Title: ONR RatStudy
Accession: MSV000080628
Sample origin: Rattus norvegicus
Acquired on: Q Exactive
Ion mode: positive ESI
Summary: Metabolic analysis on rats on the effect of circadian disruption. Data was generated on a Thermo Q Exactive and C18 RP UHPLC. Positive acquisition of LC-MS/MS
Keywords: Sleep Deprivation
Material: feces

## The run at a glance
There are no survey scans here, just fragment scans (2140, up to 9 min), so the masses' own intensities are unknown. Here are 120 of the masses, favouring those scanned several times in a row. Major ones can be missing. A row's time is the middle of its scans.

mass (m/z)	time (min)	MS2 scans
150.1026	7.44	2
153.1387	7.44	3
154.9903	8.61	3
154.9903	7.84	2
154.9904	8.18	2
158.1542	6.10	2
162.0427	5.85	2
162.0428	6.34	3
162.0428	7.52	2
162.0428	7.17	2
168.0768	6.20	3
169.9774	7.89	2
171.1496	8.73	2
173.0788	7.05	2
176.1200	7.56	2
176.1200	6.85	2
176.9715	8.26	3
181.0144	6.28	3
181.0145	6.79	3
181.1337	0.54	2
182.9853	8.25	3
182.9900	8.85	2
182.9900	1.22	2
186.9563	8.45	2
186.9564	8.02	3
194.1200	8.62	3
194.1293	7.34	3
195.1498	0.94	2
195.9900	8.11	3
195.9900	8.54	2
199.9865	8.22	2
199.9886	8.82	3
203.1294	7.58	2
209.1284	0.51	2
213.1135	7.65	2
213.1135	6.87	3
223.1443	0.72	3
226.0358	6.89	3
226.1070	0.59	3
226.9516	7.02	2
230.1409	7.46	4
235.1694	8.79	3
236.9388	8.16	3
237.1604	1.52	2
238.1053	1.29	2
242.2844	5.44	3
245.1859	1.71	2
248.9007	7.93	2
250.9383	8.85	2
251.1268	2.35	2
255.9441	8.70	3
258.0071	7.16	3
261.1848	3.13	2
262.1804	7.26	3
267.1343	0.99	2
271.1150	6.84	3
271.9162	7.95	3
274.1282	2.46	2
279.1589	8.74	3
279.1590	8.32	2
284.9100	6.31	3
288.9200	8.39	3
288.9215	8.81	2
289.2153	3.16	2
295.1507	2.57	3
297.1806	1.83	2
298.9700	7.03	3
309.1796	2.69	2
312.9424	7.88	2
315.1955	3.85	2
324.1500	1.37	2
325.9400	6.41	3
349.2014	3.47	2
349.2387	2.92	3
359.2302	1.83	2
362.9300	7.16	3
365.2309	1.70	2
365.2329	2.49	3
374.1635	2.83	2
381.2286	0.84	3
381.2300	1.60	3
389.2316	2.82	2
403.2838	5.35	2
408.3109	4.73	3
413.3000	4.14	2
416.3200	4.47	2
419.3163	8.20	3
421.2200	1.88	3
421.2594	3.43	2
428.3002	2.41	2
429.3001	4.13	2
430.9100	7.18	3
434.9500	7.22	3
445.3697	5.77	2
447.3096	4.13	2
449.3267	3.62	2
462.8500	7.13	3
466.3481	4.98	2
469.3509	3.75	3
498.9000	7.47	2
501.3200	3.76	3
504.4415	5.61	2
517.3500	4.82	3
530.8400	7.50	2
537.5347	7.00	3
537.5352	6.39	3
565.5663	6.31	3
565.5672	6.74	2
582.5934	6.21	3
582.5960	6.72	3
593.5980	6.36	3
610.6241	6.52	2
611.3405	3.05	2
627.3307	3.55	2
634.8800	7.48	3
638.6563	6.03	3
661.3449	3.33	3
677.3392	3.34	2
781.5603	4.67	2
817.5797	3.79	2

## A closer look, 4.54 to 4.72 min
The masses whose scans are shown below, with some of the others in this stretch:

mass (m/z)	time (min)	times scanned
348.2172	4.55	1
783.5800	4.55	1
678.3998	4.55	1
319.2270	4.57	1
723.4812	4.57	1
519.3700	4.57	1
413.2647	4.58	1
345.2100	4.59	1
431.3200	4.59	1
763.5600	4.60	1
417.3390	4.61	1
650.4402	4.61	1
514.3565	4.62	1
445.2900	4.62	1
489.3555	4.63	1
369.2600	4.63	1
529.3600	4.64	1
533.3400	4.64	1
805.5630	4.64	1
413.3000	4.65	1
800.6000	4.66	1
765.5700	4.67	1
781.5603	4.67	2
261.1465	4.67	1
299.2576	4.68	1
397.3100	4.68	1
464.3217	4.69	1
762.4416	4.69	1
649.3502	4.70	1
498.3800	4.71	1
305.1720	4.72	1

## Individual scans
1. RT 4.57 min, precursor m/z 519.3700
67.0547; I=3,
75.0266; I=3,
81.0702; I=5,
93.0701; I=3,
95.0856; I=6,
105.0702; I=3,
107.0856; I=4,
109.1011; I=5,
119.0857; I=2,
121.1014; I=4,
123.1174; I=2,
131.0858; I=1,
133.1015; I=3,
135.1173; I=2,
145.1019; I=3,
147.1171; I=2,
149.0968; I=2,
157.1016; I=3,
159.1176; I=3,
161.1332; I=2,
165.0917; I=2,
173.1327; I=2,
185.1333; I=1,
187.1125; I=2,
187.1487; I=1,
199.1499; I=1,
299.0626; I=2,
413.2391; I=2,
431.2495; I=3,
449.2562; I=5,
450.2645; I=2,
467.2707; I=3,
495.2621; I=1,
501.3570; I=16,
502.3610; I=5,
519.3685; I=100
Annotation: Tentative composition C31H51O6+. A better scan would help confirm this. Estimated probability 0.73.
Fragment ions:
  67.0547 C5H7+
  81.0702 C6H9+
  93.0701 C7H9+
  95.0856 C7H11+
  105.0702 C8H9+
  107.0856 C8H11+
  109.1011 C8H13+
  119.0857 C9H11+
  121.1014 C9H13+
  123.1174 C9H15+
  131.0858 C10H11+
  133.1015 C10H13+
  135.1173 C10H15+
  145.1019 C11H13+
  147.1171 C11H15+
  149.0968 C10H13O+
  157.1016 C12H13+
  159.1176 C12H15+
  161.1332 C12H17+
  165.0917 C10H13O2+
  173.1327 C13H17+
  185.1333 C14H17+
  187.1125 C13H15O+
  187.1487 C14H19+
  501.3570 C31H49O5+ (H2O lost)
  519.3685 C31H51O6+ (precursor)

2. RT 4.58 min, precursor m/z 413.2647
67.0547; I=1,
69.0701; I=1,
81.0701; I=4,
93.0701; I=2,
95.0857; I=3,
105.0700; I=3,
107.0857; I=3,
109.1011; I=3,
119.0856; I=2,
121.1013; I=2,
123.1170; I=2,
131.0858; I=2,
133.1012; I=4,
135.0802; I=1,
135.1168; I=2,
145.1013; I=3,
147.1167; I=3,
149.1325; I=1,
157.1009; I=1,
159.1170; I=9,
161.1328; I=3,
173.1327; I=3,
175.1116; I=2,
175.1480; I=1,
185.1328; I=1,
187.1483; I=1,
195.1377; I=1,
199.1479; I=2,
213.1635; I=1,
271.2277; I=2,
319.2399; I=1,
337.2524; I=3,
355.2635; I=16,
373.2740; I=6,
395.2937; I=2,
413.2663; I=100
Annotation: C24H38NaO4+; most likely C24H38O4 as [M+Na]+. No structure assigned. Estimated probability 0.97.
Ranked candidates for C24H38O4 [M+Na]+:
  Apocholic acid, CC(CCC(=O)O)C1CCC2=C3CCC4CC(O)CCC4(C)C3CC(O)C21C 0.21
  3a,7k-chenodeoxy-cholic-acid, CC(CCC(=O)O)C1CCC2C3C(=O)CC4CC(O)CCC4(C)C3CCC12C 0.19
  6beta-Hydroxy-3-oxo-5beta-cholan-24-oic Acid, CC(CCC(=O)O)C1CCC2C3CC(O)C4CC(=O)CCC4(C)C3CCC12C 0.06
  3beta-Hydroxy-11-oxo-5beta-cholan-24-oic Acid, CC(CCC(=O)O)C1CCC2C3CCC4CC(O)CCC4(C)C3C(=O)CC12C 0.06
  other 0.48
Fragment ions:
  67.0547 C5H7+
  69.0701 C5H9+
  81.0701 C6H9+
  93.0701 C7H9+
  95.0857 C7H11+
  105.0700 C8H9+
  107.0857 C8H11+
  109.1011 C8H13+
  119.0856 C9H11+
  121.1013 C9H13+
  123.1170 C9H15+
  131.0858 C10H11+
  133.1012 C10H13+
  135.0802 C9H11O+
  135.1168 C10H15+
  145.1013 C11H13+
  147.1167 C11H15+
  149.1325 C11H17+
  157.1009 C12H13+
  159.1170 C12H15+
  161.1328 C12H17+
  173.1327 C13H17+
  175.1116 C12H15O+
  175.1480 C13H19+
  185.1328 C14H17+
  187.1483 C14H19+
  195.1377 C12H19O2+
  199.1479 C15H19+
  213.1635 C16H21+
  271.2277 C16H31O3+
  413.2663 C24H38NaO4+ (precursor)

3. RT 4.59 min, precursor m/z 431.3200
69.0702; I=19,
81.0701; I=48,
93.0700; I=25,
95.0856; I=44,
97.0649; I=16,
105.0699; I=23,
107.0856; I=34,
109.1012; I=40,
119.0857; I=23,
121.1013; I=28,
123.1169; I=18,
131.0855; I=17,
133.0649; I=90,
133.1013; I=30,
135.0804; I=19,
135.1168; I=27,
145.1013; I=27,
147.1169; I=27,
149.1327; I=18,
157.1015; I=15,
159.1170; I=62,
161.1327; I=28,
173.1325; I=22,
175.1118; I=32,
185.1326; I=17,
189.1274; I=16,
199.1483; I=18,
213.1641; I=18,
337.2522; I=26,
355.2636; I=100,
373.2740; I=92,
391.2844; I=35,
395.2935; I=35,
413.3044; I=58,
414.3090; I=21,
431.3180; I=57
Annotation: By mass alone: 173.1325 C13H17+, 161.1327 C12H17+, 159.1170 C12H15+, 157.1015 C12H13+, 149.1327 C11H17+, 147.1169 C11H15+, 145.1013 C11H13+, 135.1168 C10H15+, 133.1013 C10H13+, 131.0855 C10H11+, 123.1169 C9H15+, 121.1013 C9H13+, 119.0857 C9H11+, 109.1012 C8H13+, 107.0856 C8H11+, 105.0699 C8H9+, 95.0856 C7H11+, 93.0700 C7H9+, 81.0701 C6H9+, 69.0702 C5H9+.

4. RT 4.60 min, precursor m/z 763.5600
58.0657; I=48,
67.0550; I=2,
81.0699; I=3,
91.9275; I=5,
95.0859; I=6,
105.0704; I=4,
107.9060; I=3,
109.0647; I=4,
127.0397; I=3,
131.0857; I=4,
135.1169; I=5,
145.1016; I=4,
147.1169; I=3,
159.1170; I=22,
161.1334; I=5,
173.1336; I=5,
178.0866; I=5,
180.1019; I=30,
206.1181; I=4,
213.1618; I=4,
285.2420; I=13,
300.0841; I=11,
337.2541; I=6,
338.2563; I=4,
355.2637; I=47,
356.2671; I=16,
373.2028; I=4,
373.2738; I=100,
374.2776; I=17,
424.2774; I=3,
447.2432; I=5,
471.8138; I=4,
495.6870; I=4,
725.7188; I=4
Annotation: By mass alone: 161.1334 C12H17+, 159.1170 C12H15+, 95.0859 C7H11+, 58.0657 C3H8N+.

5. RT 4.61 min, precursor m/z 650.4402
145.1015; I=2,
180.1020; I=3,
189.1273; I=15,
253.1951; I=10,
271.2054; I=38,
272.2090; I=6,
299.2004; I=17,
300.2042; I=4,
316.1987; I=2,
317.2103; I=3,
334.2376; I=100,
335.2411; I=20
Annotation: Tentative composition C40H60NO6+. Another ion of the same compound would help confirm this. Estimated probability 0.70.
Fragment ions:
  189.1273 C13H17O+
  253.1951 C19H25+
  271.2054 C19H27O+
  299.2004 C20H27O2+
  334.2376 C20H32NO3+

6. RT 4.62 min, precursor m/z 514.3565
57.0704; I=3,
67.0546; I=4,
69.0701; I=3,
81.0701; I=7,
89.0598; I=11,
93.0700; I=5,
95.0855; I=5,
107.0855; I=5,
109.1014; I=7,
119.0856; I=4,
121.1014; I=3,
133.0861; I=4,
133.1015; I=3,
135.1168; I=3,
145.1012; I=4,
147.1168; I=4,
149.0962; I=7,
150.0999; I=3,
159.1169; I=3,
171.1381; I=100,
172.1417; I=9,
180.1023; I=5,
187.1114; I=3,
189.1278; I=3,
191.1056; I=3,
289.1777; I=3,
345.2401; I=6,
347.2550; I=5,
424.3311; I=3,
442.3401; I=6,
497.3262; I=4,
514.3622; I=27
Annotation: [M+NH4]+ of C24H48O10; best candidate, uncertain: CCCCCCCC(=O)OCCOCCOCCOCCOCCOCCOCCOCCO. A better scan would help confirm this. Estimated probability 0.62.
Ranked candidates for C24H48O10 [M+NH4]+:
  CCCCCCCC(=O)OCCOCCOCCOCCOCCOCCOCCOCCO 0.62
  other 0.38
Fragment ions:
  81.0701 C6H9+
  89.0598 C4H9O2+
  93.0700 C7H9+
  95.0855 C7H11+
  107.0855 C8H11+
  109.1014 C8H13+
  133.0861 C6H13O3+
  145.1012 C11H13+
  147.1168 C11H15+
  149.0962 C10H13O+
  171.1381 C10H19O2+
  180.1023 C10H14NO2+
  514.3622 C24H52NO10+ (precursor)

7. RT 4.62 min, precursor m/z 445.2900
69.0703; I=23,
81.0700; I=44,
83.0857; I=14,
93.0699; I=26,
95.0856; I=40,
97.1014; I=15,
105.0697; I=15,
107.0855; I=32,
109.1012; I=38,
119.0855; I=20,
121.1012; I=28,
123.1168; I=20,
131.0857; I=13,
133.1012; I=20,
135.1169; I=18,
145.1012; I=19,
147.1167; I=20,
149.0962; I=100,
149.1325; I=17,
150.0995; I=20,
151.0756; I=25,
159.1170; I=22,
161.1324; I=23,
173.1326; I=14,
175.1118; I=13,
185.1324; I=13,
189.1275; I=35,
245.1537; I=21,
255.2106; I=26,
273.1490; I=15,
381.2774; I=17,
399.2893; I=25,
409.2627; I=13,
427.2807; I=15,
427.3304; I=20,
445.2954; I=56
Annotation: Neutral losses: H2O to 427.2807. Tentative formulas, best first: C22H41N2O7+, score 0.58. If right, neutral C22H40N2O7, [M+H]+. Assuming C22H41N2O7+: peaks explained: 427.2807 C22H39N2O6+, 381.2774 C21H37N2O4+, 255.2106 C19H27+, 189.1275 C13H17O+, 185.1324 C14H17+, 175.1118 C12H15O+, 173.1326 C13H17+, 161.1324 C12H17+, 159.1170 C12H15+, 151.0756 C9H11O2+, 149.1325 C11H17+, 149.0962 C10H13O+, 147.1167 C11H15+, 145.1012 C11H13+, 135.1169 C10H15+, 133.1012 C10H13+, 131.0857 C10H11+, 123.1168 C9H15+, 121.1012 C9H13+, 119.0855 C9H11+, 109.1012 C8H13+, 107.0855 C8H11+, 105.0697 C8H9+, 97.1014 C7H13+, 95.0856 C7H11+, 93.0699 C7H9+, 83.0857 C6H11+, 81.0700 C6H9+, 69.0703 C5H9+. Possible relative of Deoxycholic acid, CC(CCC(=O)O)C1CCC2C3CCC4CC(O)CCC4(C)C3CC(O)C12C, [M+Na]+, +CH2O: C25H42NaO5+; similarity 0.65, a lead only.

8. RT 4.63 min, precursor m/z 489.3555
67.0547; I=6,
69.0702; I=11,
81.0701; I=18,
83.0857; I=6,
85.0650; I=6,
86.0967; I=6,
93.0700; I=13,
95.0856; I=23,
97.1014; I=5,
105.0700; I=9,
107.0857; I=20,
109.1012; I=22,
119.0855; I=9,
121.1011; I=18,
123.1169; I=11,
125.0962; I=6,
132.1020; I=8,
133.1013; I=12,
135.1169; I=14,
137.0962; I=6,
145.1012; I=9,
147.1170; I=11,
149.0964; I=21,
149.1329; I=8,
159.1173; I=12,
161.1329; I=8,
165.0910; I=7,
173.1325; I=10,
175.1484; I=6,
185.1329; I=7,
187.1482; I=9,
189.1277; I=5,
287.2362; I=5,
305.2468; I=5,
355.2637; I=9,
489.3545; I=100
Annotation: By mass alone: 173.1325 C13H17+, 161.1329 C12H17+, 159.1173 C12H15+, 149.1329 C11H17+, 147.1170 C11H15+, 145.1012 C11H13+, 135.1169 C10H15+, 133.1013 C10H13+, 123.1169 C9H15+, 121.1011 C9H13+, 119.0855 C9H11+, 109.1012 C8H13+, 107.0857 C8H11+, 105.0700 C8H9+, 97.1014 C7H13+, 95.0856 C7H11+, 93.0700 C7H9+, 86.0967 C5H12N+, 83.0857 C6H11+, 81.0701 C6H9+, 69.0702 C5H9+, 67.0547 C5H7+. Often a marker: 86.0967 (leucine or isoleucine immonium); isomers are possible.

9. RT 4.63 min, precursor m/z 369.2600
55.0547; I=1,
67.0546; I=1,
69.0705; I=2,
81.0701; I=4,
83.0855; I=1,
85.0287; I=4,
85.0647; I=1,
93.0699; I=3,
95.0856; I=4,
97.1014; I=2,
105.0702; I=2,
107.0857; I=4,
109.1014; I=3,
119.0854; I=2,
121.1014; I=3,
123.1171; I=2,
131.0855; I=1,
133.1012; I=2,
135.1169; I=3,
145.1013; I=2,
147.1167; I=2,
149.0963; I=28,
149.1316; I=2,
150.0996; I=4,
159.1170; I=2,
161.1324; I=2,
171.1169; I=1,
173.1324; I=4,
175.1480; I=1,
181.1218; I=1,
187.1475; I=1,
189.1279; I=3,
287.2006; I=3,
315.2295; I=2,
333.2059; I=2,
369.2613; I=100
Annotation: Tentative composition C19H38NaO5+. Another ion of the same compound would help confirm this. Estimated probability 0.61.
Fragment ions:
  55.0547 C4H7+
  67.0546 C5H7+
  69.0705 C5H9+
  81.0701 C6H9+
  83.0855 C6H11+
  85.0287 C4H5O2+
  85.0647 C5H9O+
  93.0699 C7H9+
  95.0856 C7H11+
  97.1014 C7H13+
  105.0702 C8H9+
  107.0857 C8H11+
  109.1014 C8H13+
  119.0854 C9H11+
  121.1014 C9H13+
  123.1171 C9H15+
  131.0855 C10H11+
  133.1012 C10H13+
  135.1169 C10H15+
  145.1013 C11H13+
  147.1167 C11H15+
  149.0963 C10H13O+
  149.1316 C11H17+
  159.1170 C12H15+
  161.1324 C12H17+
  171.1169 C13H15+
  173.1324 C13H17+
  175.1480 C13H19+
  181.1218 C11H17O2+
  187.1475 C14H19+
  189.1279 C13H17O+
  369.2613 C19H38NaO5+ (precursor)

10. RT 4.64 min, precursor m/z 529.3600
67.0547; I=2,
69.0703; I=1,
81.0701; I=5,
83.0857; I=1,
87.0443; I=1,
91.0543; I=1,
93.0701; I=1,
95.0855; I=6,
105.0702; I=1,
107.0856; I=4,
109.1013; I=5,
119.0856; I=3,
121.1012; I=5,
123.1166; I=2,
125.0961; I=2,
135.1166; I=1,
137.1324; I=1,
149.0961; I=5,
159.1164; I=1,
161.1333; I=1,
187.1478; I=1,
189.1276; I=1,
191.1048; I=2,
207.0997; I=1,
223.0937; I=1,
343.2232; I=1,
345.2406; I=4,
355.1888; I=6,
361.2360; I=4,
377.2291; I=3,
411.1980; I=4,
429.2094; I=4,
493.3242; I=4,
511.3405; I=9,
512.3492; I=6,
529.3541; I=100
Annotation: By mass alone: 161.1333 C12H17+, 159.1164 C12H15+, 137.1324 C10H17+, 135.1166 C10H15+, 123.1166 C9H15+, 121.1012 C9H13+, 119.0856 C9H11+, 109.1013 C8H13+, 107.0856 C8H11+, 105.0702 C8H9+, 95.0855 C7H11+, 93.0701 C7H9+, 91.0543 C7H7+, 87.0443 C4H7O2+, 83.0857 C6H11+, 81.0701 C6H9+, 69.0703 C5H9+, 67.0547 C5H7+. Often a marker: 91.0543 (benzyl or tropylium); isomers are possible.

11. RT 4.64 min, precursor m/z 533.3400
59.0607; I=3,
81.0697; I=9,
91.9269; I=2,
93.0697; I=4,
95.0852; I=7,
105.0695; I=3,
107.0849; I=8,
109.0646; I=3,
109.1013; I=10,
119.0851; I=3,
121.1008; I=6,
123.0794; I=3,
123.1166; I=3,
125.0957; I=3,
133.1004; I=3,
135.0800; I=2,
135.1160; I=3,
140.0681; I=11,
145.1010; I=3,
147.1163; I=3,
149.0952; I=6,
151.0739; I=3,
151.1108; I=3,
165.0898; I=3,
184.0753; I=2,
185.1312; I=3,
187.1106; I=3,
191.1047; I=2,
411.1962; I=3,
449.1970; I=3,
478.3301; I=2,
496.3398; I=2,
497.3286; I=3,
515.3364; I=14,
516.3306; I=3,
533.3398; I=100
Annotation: By mass alone: 147.1163 C11H15+, 145.1010 C11H13+, 123.1166 C9H15+, 121.1008 C9H13+, 119.0851 C9H11+, 109.1013 C8H13+, 105.0695 C8H9+, 95.0852 C7H11+, 93.0697 C7H9+, 81.0697 C6H9+, 59.0607 C2H7N2+.

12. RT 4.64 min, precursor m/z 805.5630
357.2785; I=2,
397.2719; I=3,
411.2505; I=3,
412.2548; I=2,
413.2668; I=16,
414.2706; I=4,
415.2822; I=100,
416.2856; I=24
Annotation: Tentative composition C48H78NaO8+. Estimated probability 0.64. Class: Steroids and steroid derivatives.
Ranked candidates for C48H78O8 [M+Na]+:
  CC(CCC(=O)OC1CCC2(C)C(C1)CC(O)C1C2CC(O)C2(C)C(C(C)CCC(=O)O)CCC12)C1CCC2C3CCC4CC(O)CCC4(C)C3CC(O)C12C 0.13
  CC(CCC(=O)OC1CCC2(C)C(C1)CC(O)C1C2CC(O)C2(C)C(C(C)CCC(=O)O)CCC12)C1CCC2C3C(O)CC4CC(O)CCC4(C)C3CCC12C 0.11
  other 0.76

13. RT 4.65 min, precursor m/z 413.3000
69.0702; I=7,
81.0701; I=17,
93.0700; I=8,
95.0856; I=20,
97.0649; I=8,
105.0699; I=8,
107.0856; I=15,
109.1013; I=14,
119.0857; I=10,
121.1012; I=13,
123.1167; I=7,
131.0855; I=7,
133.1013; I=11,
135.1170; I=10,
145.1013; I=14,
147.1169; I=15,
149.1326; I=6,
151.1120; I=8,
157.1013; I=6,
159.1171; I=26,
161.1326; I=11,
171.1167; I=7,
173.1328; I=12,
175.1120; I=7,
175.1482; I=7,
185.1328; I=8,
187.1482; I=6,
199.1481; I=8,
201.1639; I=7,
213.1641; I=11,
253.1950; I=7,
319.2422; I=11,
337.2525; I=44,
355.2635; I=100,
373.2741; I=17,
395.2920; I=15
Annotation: By mass alone: 173.1328 C13H17+, 171.1167 C13H15+, 161.1326 C12H17+, 159.1171 C12H15+, 157.1013 C12H13+, 149.1326 C11H17+, 147.1169 C11H15+, 145.1013 C11H13+, 135.1170 C10H15+, 133.1013 C10H13+, 131.0855 C10H11+, 123.1167 C9H15+, 121.1012 C9H13+, 119.0857 C9H11+, 109.1013 C8H13+, 107.0856 C8H11+, 105.0699 C8H9+, 95.0856 C7H11+, 93.0700 C7H9+, 81.0701 C6H9+, 69.0702 C5H9+. Tentative formulas, best first: C25H42NaO3+, score 0.24.

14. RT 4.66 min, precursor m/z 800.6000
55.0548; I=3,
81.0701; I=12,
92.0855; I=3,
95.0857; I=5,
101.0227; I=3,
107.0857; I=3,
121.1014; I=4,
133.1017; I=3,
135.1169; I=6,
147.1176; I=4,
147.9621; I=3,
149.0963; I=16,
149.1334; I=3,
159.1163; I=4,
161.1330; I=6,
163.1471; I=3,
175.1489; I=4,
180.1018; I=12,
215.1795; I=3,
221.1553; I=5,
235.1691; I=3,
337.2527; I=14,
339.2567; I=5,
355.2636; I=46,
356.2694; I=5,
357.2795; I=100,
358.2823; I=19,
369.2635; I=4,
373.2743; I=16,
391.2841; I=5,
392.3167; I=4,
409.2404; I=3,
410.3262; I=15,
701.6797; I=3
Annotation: C48H82NO8+; most likely C48H78O8 as [M+NH4]+. No structure assigned. A better scan would help confirm this. Estimated probability 0.73.
Ranked candidates for C48H78O8 [M+NH4]+:
  CC(CCC(=O)O)C1CCC2C3C(O)CC4CC(OC(=O)CCC(C)C5CCC6C7C(O)CC8CC(O)CCC8(C)C7CC(O)C56C)CCC4(C)C3CCC12C 0.15
  CC(CCC(=O)OC1CCC2(C)C(C1)CC(O)C1C2CC(O)C2(C)C(C(C)CCC(=O)O)CCC12)C1CCC2C3C(O)CC4CC(O)CCC4(C)C3CCC12C 0.08
  CC(CCC(=O)OC1CCC2(C)C(C1)CC(O)C1C2CC(O)C2(C)C(C(C)CCC(=O)O)CCC12)C1CCC2C3CCC4CC(O)CCC4(C)C3CC(O)C12C 0.03
  other 0.74
Fragment ions:
  81.0701 C6H9+
  95.0857 C7H11+
  135.1169 C10H15+
  147.1176 C11H15+
  149.0963 C10H13O+
  161.1330 C12H17+
  180.1018 C10H14NO2+
  221.1553 C14H21O2+
  337.2527 C24H33O+
  355.2636 C24H35O2+
  357.2795 C24H37O2+
  373.2743 C24H37O3+
  391.2841 C24H39O4+
  392.3167 C24H42NO3+
  410.3262 C24H44NO4+

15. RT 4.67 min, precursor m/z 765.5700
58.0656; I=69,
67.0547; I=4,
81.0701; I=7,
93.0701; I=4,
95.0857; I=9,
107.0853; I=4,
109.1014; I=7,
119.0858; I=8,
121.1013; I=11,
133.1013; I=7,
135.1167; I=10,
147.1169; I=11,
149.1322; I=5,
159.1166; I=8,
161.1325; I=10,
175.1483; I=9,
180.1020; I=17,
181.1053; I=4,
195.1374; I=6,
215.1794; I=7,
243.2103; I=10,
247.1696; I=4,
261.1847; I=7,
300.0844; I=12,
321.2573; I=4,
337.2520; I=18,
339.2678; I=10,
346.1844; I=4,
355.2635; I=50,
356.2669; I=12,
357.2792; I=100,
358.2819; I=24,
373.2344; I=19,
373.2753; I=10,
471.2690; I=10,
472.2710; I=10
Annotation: Tentatively CC(CCC(=O)OC1CCC2(C)C(C1)CC(O)C1C2CCC2(C)C(C(C)CCC(=O)O)CCC12)C1CCC2C3C(=O)CC4CC(O)CCC4(C)C3CCC12C or a related isomer (C48H76O7, [M+H]+). Estimated probability 0.51. Class: Steroids and steroid derivatives. A better scan would help confirm this.
Ranked candidates:
  CC(CCC(=O)OC1CCC2(C)C(C1)CC(O)C1C2CCC2(C)C(C(C)CCC(=O)O)CCC12)C1CCC2C3C(=O)CC4CC(O)CCC4(C)C3CCC12C as [M+H]+ 0.22
  CC(CCC(=O)O)C1CCC2C3C(O)CC4CC(OC(=O)CCC(C)C5CCC6C7C(O)CC8CC(O)CCC8(C)C7CC(O)C56C)CCC4(C)C3CCC12C as [M+H-H2O]+ 0.07
  CC(CCC(=O)OC1CCC2(C)C(CCC3C2CC(O)C2(C)C(C(C)CCC(=O)O)CCC32)C1)C1CCC2C3CCC4CC(O)CCC4(C)C3CC(=O)C12C as [M+H]+ 0.04
  other 0.67
Fragment ions:
  67.0547 C5H7+
  81.0701 C6H9+
  95.0857 C7H11+
  107.0853 C8H11+
  109.1014 C8H13+
  119.0858 C9H11+
  121.1013 C9H13+
  133.1013 C10H13+
  135.1167 C10H15+
  147.1169 C11H15+
  149.1322 C11H17+
  159.1166 C12H15+
  161.1325 C12H17+
  175.1483 C13H19+
  195.1374 C12H19O2+
  215.1794 C16H23+
  243.2103 C18H27+
  261.1847 C17H25O2+
  337.2520 C24H33O+
  339.2678 C24H35O+
  355.2635 C24H35O2+
  357.2792 C24H37O2+
  373.2753 C24H37O3+

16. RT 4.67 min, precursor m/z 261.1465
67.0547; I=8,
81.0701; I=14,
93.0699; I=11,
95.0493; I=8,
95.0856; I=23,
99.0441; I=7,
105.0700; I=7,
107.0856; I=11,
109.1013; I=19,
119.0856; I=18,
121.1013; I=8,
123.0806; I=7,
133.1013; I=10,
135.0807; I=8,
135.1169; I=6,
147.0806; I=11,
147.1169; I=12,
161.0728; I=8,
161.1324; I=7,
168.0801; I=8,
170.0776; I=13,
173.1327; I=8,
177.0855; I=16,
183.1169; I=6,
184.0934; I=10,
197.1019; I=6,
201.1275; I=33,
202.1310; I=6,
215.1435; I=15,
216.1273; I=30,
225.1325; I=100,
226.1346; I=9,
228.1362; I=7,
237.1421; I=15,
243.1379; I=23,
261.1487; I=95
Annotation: C16H21O3+; most likely C16H20O3 as [M+H]+. No structure assigned. Estimated probability 0.81.
Fragment ions:
  67.0547 C5H7+
  81.0701 C6H9+
  93.0699 C7H9+
  95.0493 C6H7O+
  95.0856 C7H11+
  99.0441 C5H7O2+
  105.0700 C8H9+
  107.0856 C8H11+
  109.1013 C8H13+
  119.0856 C9H11+
  121.1013 C9H13+
  123.0806 C8H11O+
  133.1013 C10H13+
  135.0807 C9H11O+
  135.1169 C10H15+
  147.0806 C10H11O+
  147.1169 C11H15+
  161.1324 C12H17+
  173.1327 C13H17+ (C3H4O3 lost)
  183.1169 C14H15+ (C2H6O3 lost)
  201.1275 C14H17O+ (C2H4O2 lost)
  215.1435 C15H19O+ (CH2O2 lost)
  243.1379 C16H19O2+ (H2O lost)
  261.1487 C16H21O3+ (precursor)

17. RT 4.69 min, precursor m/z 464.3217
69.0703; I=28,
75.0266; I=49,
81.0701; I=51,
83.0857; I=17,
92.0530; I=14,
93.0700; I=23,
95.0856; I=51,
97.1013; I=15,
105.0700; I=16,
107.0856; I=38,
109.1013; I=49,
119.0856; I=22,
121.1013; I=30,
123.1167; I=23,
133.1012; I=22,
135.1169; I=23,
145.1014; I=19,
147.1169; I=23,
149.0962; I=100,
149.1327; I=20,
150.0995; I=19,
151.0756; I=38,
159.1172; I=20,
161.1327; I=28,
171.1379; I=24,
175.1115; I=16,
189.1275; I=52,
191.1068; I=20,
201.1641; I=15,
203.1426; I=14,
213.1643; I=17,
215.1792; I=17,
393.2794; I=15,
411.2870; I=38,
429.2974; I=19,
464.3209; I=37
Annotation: Tentative composition C27H46NO3S+. A better scan would help confirm this. Estimated probability 0.66.
Fragment ions:
  69.0703 C5H9+
  75.0266 C3H7S+
  81.0701 C6H9+
  83.0857 C6H11+
  92.0530 C3H10NS+
  93.0700 C7H9+
  95.0856 C7H11+
  97.1013 C7H13+
  105.0700 C8H9+
  107.0856 C8H11+
  109.1013 C8H13+
  119.0856 C9H11+
  121.1013 C9H13+
  123.1167 C9H15+
  133.1012 C10H13+
  135.1169 C10H15+
  145.1014 C11H13+
  147.1169 C11H15+
  149.0962 C10H13O+
  149.1327 C11H17+
  151.0756 C9H11O2+
  159.1172 C12H15+
  161.1327 C12H17+
  171.1379 C10H19O2+
  175.1115 C12H15O+
  189.1275 C13H17O+
  191.1068 C12H15O2+
  201.1641 C15H21+
  203.1426 C14H19O+
  213.1643 C16H21+
  215.1792 C16H23+
  464.3209 C27H46NO3S+ (precursor)

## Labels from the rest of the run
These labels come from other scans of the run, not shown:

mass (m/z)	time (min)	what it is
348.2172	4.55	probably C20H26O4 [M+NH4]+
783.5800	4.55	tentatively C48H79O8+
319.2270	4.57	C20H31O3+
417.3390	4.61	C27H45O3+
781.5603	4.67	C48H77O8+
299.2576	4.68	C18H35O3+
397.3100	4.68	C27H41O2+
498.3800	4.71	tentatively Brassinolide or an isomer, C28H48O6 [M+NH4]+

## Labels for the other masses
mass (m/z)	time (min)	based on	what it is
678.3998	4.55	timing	probably [2M+NH4]+ of the molecule that gives 348.2172 (C20H26O4)
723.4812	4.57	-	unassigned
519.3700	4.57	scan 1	tentatively C31H51O6+
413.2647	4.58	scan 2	probably C24H38O4 [M+Na]+
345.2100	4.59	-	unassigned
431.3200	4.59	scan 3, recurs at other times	unassigned (perhaps background, or a peak's tail)
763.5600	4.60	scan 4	unassigned
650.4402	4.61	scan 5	tentatively C40H60NO6+
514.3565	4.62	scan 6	tentatively CCCCCCCC(=O)OCCOCCOCCOCCOCCOCCOCCOCCO, C24H48O10 [M+NH4]+, usually a lab contaminant
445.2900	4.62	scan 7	unassigned
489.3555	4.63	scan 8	unassigned
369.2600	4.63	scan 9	tentatively C19H38NaO5+
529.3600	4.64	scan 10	unassigned
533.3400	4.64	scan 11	unassigned
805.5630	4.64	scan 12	tentatively C48H78NaO8+
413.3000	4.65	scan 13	unassigned
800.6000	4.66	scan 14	probably C48H78O8 [M+NH4]+
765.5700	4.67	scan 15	tentatively CC(CCC(=O)OC1CCC2(C)C(C1)CC(O)C1C2CCC2(C)C(C(C)CCC(=O)O)CCC12)C1CCC2C3C(=O)CC4CC(O)CCC4(C)C3CCC12C or an isomer, C48H76O7 [M+H]+
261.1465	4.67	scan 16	probably C16H20O3 [M+H]+
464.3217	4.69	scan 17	tentatively C27H46NO3S+
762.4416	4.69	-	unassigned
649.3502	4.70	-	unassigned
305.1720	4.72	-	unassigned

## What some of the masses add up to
- At 4.55 min, 2 masses probably come from one molecule, C20H26O4: 348.2172 [M+NH4]+ and 678.3998 [2M+NH4]+.